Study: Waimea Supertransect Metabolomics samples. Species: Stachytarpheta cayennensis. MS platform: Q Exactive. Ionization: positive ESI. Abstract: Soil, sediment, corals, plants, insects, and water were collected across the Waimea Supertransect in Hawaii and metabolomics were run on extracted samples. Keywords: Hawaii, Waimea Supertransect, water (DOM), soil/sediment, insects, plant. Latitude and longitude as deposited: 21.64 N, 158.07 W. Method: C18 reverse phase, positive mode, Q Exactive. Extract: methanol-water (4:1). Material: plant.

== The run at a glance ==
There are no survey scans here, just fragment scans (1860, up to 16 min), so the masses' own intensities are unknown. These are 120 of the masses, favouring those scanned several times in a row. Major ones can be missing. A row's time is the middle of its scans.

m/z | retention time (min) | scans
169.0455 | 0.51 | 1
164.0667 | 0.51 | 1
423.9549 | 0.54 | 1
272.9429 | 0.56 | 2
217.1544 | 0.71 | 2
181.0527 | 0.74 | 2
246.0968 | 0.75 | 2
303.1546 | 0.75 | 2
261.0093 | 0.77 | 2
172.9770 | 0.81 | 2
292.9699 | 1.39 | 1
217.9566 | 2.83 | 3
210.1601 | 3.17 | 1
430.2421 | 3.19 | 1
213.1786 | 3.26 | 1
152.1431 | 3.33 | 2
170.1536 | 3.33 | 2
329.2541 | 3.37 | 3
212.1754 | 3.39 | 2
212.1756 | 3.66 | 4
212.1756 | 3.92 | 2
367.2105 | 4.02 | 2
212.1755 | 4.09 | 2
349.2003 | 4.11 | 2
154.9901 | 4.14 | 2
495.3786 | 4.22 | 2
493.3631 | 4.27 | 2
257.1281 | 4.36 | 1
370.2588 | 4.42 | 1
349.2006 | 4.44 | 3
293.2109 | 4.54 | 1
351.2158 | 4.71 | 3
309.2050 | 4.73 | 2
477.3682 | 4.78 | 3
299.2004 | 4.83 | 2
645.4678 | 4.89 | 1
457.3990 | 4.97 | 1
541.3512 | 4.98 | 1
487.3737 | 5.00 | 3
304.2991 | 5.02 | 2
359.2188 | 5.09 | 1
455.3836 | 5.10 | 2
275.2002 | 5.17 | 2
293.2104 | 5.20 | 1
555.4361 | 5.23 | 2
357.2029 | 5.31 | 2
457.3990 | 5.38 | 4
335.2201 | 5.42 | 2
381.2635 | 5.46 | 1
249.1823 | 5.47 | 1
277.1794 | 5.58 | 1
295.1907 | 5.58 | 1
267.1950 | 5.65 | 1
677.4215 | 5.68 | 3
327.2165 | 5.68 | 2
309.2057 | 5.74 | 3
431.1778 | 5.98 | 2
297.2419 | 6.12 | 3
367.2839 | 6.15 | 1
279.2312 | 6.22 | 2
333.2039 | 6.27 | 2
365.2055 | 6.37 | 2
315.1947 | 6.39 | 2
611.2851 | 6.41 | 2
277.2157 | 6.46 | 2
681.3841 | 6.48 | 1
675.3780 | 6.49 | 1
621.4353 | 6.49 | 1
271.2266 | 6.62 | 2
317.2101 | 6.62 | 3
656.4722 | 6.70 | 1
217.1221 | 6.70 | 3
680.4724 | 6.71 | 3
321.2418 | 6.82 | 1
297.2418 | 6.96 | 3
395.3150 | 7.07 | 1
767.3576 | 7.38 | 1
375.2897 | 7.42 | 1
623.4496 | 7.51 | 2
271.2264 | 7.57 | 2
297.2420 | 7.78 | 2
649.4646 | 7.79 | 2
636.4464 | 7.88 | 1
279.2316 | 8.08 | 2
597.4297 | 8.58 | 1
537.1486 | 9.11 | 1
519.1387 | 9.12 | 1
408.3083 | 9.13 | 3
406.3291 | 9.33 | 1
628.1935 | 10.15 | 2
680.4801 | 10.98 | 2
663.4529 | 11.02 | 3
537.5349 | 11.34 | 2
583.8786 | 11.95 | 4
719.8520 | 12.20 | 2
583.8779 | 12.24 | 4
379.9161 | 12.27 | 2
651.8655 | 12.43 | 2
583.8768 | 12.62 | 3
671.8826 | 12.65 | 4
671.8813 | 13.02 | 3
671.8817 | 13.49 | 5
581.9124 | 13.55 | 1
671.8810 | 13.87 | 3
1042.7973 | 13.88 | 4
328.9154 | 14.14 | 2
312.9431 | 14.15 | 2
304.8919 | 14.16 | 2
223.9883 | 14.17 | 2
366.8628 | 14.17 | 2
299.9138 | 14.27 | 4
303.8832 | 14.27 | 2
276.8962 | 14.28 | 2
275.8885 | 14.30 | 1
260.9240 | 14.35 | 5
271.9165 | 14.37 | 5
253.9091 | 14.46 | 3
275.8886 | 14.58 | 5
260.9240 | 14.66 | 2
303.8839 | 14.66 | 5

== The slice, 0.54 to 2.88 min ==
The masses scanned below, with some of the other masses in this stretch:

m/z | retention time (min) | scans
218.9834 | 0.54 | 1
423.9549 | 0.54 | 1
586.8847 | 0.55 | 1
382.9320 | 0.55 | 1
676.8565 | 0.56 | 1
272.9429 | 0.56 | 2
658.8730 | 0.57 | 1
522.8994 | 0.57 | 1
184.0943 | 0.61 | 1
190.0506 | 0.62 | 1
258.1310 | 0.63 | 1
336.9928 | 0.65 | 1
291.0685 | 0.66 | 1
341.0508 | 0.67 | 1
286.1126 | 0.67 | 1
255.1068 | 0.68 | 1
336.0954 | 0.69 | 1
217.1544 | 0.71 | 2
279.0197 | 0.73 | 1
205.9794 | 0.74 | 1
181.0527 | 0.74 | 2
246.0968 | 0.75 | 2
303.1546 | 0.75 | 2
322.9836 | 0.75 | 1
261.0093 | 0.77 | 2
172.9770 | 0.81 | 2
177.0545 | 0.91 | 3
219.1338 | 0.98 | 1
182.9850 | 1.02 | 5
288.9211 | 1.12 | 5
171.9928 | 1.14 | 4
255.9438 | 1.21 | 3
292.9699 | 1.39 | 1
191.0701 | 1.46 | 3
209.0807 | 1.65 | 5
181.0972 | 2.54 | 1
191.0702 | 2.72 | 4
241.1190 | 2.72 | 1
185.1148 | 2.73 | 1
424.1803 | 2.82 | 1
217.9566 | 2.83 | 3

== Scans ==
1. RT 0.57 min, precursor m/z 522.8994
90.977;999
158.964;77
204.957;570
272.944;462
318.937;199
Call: Likely inorganic or metal-containing ion. Confidence 0.80.

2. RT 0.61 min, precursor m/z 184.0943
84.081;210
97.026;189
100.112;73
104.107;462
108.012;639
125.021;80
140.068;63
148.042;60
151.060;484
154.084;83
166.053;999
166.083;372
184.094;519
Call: Likely formula C7H15NO3 ([M+Na]+, ion C7H15NNaO3+). Confidence 0.80. Likely class: Carboxylic acids and derivatives.
Peak assignments: 184.094 precursor; 166.083 C7H13NNaO2+ (loss of H2O); 154.084 C6H13NNaO2+ (loss of CH2O); 140.068 C5H11NNaO2+ (loss of C2H4O); 125.021 C4H6NaO3+ (loss of C3H9N); 104.107 C5H14NO+ (loss of C2HNaO2); 100.112 C6H14N+ (loss of CHNaO3); 97.026 C3H6NaO2+ (loss of C4H9NO); 84.081 C5H10N+ (loss of C2H5NaO3)

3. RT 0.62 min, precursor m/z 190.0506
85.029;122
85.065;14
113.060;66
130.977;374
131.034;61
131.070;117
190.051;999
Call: Ion formula probably C5H13NNaO3S+. Confidence 0.66.
Peak assignments: 190.051 precursor; 130.977 C2H4NaO3S+ (loss of C3H9N); 85.029 C4H5O2+
Candidates for C5H13NO3S [M+Na]+, with the chance of each: trimethyl(2-sulfoethyl)azanium, C[N+](C)(C)CCS(=O)(=O)[O-] 0.25; 2-(propylamino)ethanesulfonic acid, CCCNCCS(=O)(=O)O 0.05; none of these 0.70

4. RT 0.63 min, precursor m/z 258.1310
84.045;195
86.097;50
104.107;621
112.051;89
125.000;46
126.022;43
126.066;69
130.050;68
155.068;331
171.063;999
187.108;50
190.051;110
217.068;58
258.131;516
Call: Small ions: 126.066 C5H8N3O+, 112.051 C4H6N3O+, 104.107 C5H14NO+. Commonly read as 104.107 (choline), though other structures fit.

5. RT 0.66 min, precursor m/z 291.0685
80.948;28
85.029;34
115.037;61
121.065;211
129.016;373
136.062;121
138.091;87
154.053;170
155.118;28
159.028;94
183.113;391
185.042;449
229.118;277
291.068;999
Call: Likely formula C9H16O9 ([M+Na]+, ion C9H16NaO9+).

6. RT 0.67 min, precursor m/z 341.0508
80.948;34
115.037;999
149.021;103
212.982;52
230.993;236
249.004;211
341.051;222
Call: Likely O=S(=O)(O)CC1OC(OCC(O)CO)C(O)C(O)C1O or a close isomer (C9H18O10S, [M+Na]+). Confidence 0.71.
Peak assignments: 341.051 precursor; 249.004 C6H10NaO7S+ (loss of C3H8O3); 115.037 C3H8NaO3+

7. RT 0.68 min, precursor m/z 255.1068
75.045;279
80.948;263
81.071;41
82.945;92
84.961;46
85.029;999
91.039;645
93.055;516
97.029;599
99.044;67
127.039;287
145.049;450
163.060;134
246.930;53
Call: Tentatively OCC(O)COC1OC(CO)C(O)C(O)C1O or a related isomer (C9H18O8, [M+H]+). Confidence 0.51.
Peak assignments: 163.060 C6H11O5+ (loss of C3H8O3); 145.049 C6H9O4+; 127.039 C6H7O3+; 99.044 C5H7O2+; 97.029 C5H5O2+; 93.055 C3H9O3+ (loss of C6H10O5); 91.039 C3H7O3+ (loss of C6H12O5); 85.029 C4H5O2+; 81.071 C6H9+; 75.045 C3H7O2+ (loss of C6H12O6)

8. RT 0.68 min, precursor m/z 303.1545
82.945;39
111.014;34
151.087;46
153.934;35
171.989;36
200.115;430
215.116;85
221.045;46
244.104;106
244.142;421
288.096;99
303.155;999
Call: Ion formula probably C13H23N2O6+. Confidence 0.63.
Peak assignments: 303.155 precursor; 151.087 C8H11N2O+ (loss of C5H12O5)
Candidates for C13H22N2O6 [M+H]+, with the chance of each: Palythinol, COC1=C(NC(C)CO)CC(O)(CO)CC1=NCC(=O)O 0.11; aplysiapalythine A, COC1=C(NCC(=O)O)CC(O)(CO)CC1=NCC(C)O 0.06; CNC1=C(OC)C(=NC(C(=O)O)C(C)O)CC(O)(CO)C1 0.05; none of these 0.78

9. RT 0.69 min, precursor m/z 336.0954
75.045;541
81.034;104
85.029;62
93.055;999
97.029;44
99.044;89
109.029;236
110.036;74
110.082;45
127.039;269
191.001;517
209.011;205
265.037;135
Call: Comes out with scan 6, and the two masses fit one molecule, C9H18O10S, as [M+Na]+ there and [M+NH4]+ here. Tentatively O=S(=O)(O)CC1OC(OCC(O)CO)C(O)C(O)C1O or a related isomer (C9H18O10S, [M+NH4]+). Confidence 0.68.
Peak assignments: 265.037 C9H13O7S+; 209.011 C6H9O6S+; 191.001 C6H7O5S+; 127.039 C6H7O3+; 109.029 C6H5O2+; 99.044 C5H7O2+; 97.029 C5H5O2+; 93.055 C3H9O3+; 85.029 C4H5O2+; 81.034 C5H5O+; 75.045 C3H7O2+

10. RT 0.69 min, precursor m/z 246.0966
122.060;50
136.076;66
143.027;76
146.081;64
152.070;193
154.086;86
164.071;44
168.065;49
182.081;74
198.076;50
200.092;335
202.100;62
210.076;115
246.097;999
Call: Tentatively Mycosporine glycine, COC1=C(NCC(=O)O)CC(O)(CO)CC1=O (C10H15NO6, [M+H]+). Confidence 0.53.
Peak assignments: 246.097 precursor; 210.076 C10H12NO4+ (loss of 2 H2O); 200.092 C9H14NO4+ (loss of CH2O2); 198.076 C9H12NO4+ (loss of CH4O2); 182.081 C9H12NO3+ (loss of CH2O2 + H2O); 168.065 C8H10NO3+ (loss of C2H6O3); 164.071 C9H10NO2+; 154.086 C8H12NO2+ (loss of C2H4O4); 152.070 C8H10NO2+ (loss of C2H6O4); 146.081 C6H12NO3+ (loss of C4H4O3); 136.076 C8H10NO+ (loss of C2H6O5); 122.060 C7H8NO+ (loss of C3H8O5)
Candidates for C10H15NO6 [M+H]+, with the chance of each: Mycosporine glycine, COC1=C(NCC(=O)O)CC(O)(CO)CC1=O 0.53; none of these 0.47

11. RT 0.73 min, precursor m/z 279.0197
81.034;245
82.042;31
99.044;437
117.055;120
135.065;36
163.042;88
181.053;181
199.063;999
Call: Ion formula probably C6H15O8S2+. Confidence 0.73.
Peak assignments: 199.063 C6H15O5S+ (loss of SO3); 181.053 C6H13O4S+ (loss of H2O4S); 117.055 C5H9O3+; 99.044 C5H7O2+; 81.034 C5H5O+

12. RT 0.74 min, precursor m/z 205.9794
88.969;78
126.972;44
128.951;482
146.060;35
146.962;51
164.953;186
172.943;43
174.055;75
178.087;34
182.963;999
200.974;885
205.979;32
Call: Likely inorganic or metal-containing ion. Confidence 0.80.

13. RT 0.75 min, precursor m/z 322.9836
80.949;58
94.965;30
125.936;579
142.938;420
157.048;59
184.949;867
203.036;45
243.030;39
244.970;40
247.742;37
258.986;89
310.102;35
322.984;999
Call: Likely inorganic or metal-containing ion. Confidence 0.65.

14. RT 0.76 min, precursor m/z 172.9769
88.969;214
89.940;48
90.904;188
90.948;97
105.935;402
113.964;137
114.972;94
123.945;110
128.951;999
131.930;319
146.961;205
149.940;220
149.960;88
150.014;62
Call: Likely inorganic or metal-containing ion. Confidence 0.80.

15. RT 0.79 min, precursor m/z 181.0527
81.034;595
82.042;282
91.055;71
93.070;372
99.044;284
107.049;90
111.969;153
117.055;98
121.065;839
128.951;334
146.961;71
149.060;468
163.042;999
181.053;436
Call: Ion formula probably C6H13O4S+. The call may need more than this one scan.

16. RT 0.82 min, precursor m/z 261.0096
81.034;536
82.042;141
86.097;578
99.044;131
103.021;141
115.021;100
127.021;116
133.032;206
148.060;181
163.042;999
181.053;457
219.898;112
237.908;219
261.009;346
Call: Losses from the precursor: SO3 to 181.053.

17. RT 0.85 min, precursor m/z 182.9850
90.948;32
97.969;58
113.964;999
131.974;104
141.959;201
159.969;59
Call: Likely inorganic or metal-containing ion. Confidence 0.80.

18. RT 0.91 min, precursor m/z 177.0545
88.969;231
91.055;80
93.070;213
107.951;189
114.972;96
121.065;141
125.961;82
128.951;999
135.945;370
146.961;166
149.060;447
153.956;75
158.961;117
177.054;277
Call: Ion formula probably C10H9O3+. Some main peaks are unassigned, so the spectrum may be mixed.

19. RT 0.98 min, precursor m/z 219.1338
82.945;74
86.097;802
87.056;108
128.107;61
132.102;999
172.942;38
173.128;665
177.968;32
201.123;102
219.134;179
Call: Tentative: Serylleucine (C9H18N2O4, [M+H]+), CC(C)CC(NC(=O)C(N)CO)C(=O)O, or a close isomer.
Peak assignments: 219.134 precursor; 201.123 C9H17N2O3+ (loss of H2O); 173.128 C8H17N2O2+ (loss of CH2O2); 132.102 C6H14NO2+ (loss of C3H5NO2); 87.056 C3H7N2O+ (loss of C6H12O3); 86.097 C5H12N+ (loss of C4H7NO4)

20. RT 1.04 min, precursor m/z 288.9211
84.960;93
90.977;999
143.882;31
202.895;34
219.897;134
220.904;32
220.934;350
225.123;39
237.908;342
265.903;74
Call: Likely inorganic or metal-containing ion. Confidence 0.80.

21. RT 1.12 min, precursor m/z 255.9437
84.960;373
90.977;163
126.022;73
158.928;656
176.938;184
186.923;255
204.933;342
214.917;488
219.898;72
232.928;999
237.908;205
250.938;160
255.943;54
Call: Likely inorganic or metal-containing ion. Confidence 0.80.

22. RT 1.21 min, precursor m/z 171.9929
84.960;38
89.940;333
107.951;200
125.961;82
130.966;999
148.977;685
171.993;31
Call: Likely inorganic or metal-containing ion. Confidence 0.80.

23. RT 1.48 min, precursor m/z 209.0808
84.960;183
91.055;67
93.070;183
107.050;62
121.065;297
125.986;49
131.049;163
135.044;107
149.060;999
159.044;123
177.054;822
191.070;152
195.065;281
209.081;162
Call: Composition C11H13O4+; not identified further. Confidence 1.00.
Peak assignments: 209.081 precursor; 195.065 C10H11O4+ (loss of CH2); 191.070 C11H11O3+ (loss of H2O); 177.054 C10H9O3+ (loss of CH4O); 159.044 C10H7O2+; 149.060 C9H9O2+ (loss of C2H4O2); 135.044 C8H7O2+ (loss of C3H6O2); 131.049 C9H7O+ (loss of C2H6O3); 121.065 C8H9O+ (loss of C3H4O3); 107.050 C7H7O+ (loss of C4H6O3); 93.070 C7H9+ (loss of C4H4O4); 91.055 C7H7+ (loss of C4H6O4)

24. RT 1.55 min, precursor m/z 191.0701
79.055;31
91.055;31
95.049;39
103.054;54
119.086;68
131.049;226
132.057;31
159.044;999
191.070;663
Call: Level 3: related to the [M+H-H2O]+ ion of Sinapyl alcohol, COc1cc(C=CCO)cc(OC)c1O, with -H2 (-2.0157 Da). 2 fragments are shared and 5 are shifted. Ion formula C11H11O3+. The scaffold is a hypothesis.
Peak assignments: 191.070 precursor; 159.044 C10H7O2+ (loss of CH4O); 131.049 C9H7O+ (loss of C2H4O2); 119.086 C9H11+ (loss of C2O3); 103.054 C8H7+ (loss of C3H4O3); 95.049 C6H7O+ (loss of C5H4O2); 91.055 C7H7+ (loss of C4H4O3); 79.055 C6H7+ (loss of C5H4O3)

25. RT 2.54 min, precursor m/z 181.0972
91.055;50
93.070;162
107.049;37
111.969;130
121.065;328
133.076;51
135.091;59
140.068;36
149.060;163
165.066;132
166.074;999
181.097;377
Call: Composition C9H13N2O2+; not identified further. Confidence 0.99.
Peak assignments: 181.097 precursor; 166.074 C8H10N2O2+•; 165.066 C8H9N2O2+ (loss of CH4); 135.091 C8H11N2+ (loss of CH2O2); 133.076 C8H9N2+ (loss of CH4O2); 121.065 C8H9O+ (loss of CH4N2O); 93.070 C7H9+ (loss of C2H4N2O2); 91.055 C7H7+ (loss of C2H6N2O2)

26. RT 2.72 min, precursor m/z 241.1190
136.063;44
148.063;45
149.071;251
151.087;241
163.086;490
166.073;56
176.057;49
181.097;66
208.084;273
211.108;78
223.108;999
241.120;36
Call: Likely formula C11H16N2O4 ([M+H]+, ion C11H17N2O4+). Confidence 0.97.
Peak assignments: 241.120 precursor; 223.108 C11H15N2O3+ (loss of H2O); 211.108 C10H15N2O3+ (loss of CH2O); 208.084 C10H12N2O3+•; 181.097 C9H13N2O2+ (loss of C2H4O2); 163.086 C9H11N2O+ (loss of C2H6O3); 151.087 C8H11N2O+ (loss of C3H6O3); 149.071 C8H9N2O+ (loss of C3H8O3)

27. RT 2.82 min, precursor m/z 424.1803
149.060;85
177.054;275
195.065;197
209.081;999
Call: Likely formula C17H26O11 ([M+NH4]+, ion C17H30NO11+). Confidence 0.99.
Peak assignments: 209.081 C11H13O4+; 195.065 C10H11O4+; 177.054 C10H9O3+; 149.060 C9H9O2+
Candidates for C17H26O11 [M+NH4]+, with the chance of each: Ipolamiide, COC(=O)C1=COC(OC2OC(CO)C(O)C(O)C2O)C2C(C)(O)CCC12O 0.29; 5,9-epi-penstemoside, COC(=O)C1=COC(OC2OC(CO)C(O)C(O)C2O)C2C(C)CC(O)C12O 0.06; Shanzhiside methyl ester, COC(=O)C1=COC(OC2OC(CO)C(O)C(O)C2O)C2C1C(O)CC2(C)O 0.06; none of these 0.59

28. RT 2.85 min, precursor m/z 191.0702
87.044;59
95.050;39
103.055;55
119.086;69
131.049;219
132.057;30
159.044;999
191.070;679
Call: Composition C11H11O3+; not identified further. Confidence 1.00.
Peak assignments: 191.070 precursor; 159.044 C10H7O2+ (loss of CH4O); 131.049 C9H7O+ (loss of C2H4O2); 119.086 C9H11+ (loss of C2O3); 103.055 C8H7+ (loss of C3H4O3); 87.044 C4H7O2+ (loss of C7H4O)

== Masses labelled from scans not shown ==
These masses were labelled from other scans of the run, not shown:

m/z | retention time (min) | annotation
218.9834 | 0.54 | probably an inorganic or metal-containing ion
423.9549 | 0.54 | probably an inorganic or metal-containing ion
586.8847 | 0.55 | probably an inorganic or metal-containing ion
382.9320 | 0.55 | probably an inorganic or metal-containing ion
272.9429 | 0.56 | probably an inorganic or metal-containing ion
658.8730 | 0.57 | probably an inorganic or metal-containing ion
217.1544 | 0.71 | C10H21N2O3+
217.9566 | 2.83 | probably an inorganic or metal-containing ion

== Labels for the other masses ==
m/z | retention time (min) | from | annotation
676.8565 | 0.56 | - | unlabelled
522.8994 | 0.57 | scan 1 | probably an inorganic or metal-containing ion
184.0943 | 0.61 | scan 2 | probably C7H15NO3 [M+Na]+
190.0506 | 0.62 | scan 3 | tentatively C5H13NNaO3S+
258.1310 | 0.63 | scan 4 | unlabelled
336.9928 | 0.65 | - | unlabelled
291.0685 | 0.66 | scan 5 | probably C9H16O9 [M+Na]+
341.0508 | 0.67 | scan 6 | likely O=S(=O)(O)CC1OC(OCC(O)CO)C(O)C(O)C1O or an isomer, C9H18O10S [M+Na]+
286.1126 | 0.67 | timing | probably [M+NH4]+ of the molecule that gives 291.0685 (C9H16O9)
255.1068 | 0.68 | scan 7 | tentatively OCC(O)COC1OC(CO)C(O)C(O)C1O or an isomer, C9H18O8 [M+H]+
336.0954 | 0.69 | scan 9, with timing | probably [M+NH4]+ of the molecule that gives 341.0508 (likely O=S(=O)(O)CC1OC(OCC(O)CO)C(O)C(O)C1O or an isomer)
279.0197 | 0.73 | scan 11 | tentatively C6H15O8S2+
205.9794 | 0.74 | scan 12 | probably an inorganic or metal-containing ion
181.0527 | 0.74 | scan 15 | tentatively C6H13O4S+
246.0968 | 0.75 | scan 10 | tentatively Mycosporine glycine, C10H15NO6 [M+H]+
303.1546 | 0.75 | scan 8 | tentatively C13H23N2O6+
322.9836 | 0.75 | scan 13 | probably an inorganic or metal-containing ion
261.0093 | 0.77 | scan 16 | unlabelled
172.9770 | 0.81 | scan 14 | probably an inorganic or metal-containing ion
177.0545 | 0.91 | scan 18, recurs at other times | tentatively C10H9O3+ (the spectrum may be mixed) (perhaps background, or a peak's tail)
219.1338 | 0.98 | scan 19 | tentatively Serylleucine or an isomer, C9H18N2O4 [M+H]+
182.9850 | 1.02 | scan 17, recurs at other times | probably an inorganic or metal-containing ion (perhaps background, or a peak's tail)
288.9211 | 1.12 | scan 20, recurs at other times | probably an inorganic or metal-containing ion (perhaps background, or a peak's tail)
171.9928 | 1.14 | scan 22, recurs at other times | probably an inorganic or metal-containing ion (perhaps background, or a peak's tail)
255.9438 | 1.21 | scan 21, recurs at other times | probably an inorganic or metal-containing ion (perhaps background, or a peak's tail)
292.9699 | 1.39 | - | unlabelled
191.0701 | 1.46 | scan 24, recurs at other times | C11H11O3+ (perhaps background, or a peak's tail)
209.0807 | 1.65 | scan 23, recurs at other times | C11H13O4+ (perhaps background, or a peak's tail)
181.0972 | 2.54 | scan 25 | C9H13N2O2+
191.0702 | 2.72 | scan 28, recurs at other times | C11H11O3+ (perhaps background, or a peak's tail)
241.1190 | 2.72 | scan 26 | probably C11H16N2O4 [M+H]+
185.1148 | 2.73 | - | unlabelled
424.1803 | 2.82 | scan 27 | probably C17H26O11 [M+NH4]+

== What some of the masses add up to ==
- At 0.66 min, 2 masses probably come from one molecule, C9H16O9: 291.0685 [M+Na]+ and 286.1126 [M+NH4]+.
- At 0.67 min, 2 masses probably come from one molecule, likely O=S(=O)(O)CC1OC(OCC(O)CO)C(O)C(O)C1O or an isomer (C9H18O10S): 341.0508 [M+Na]+ and 336.0954 [M+NH4]+.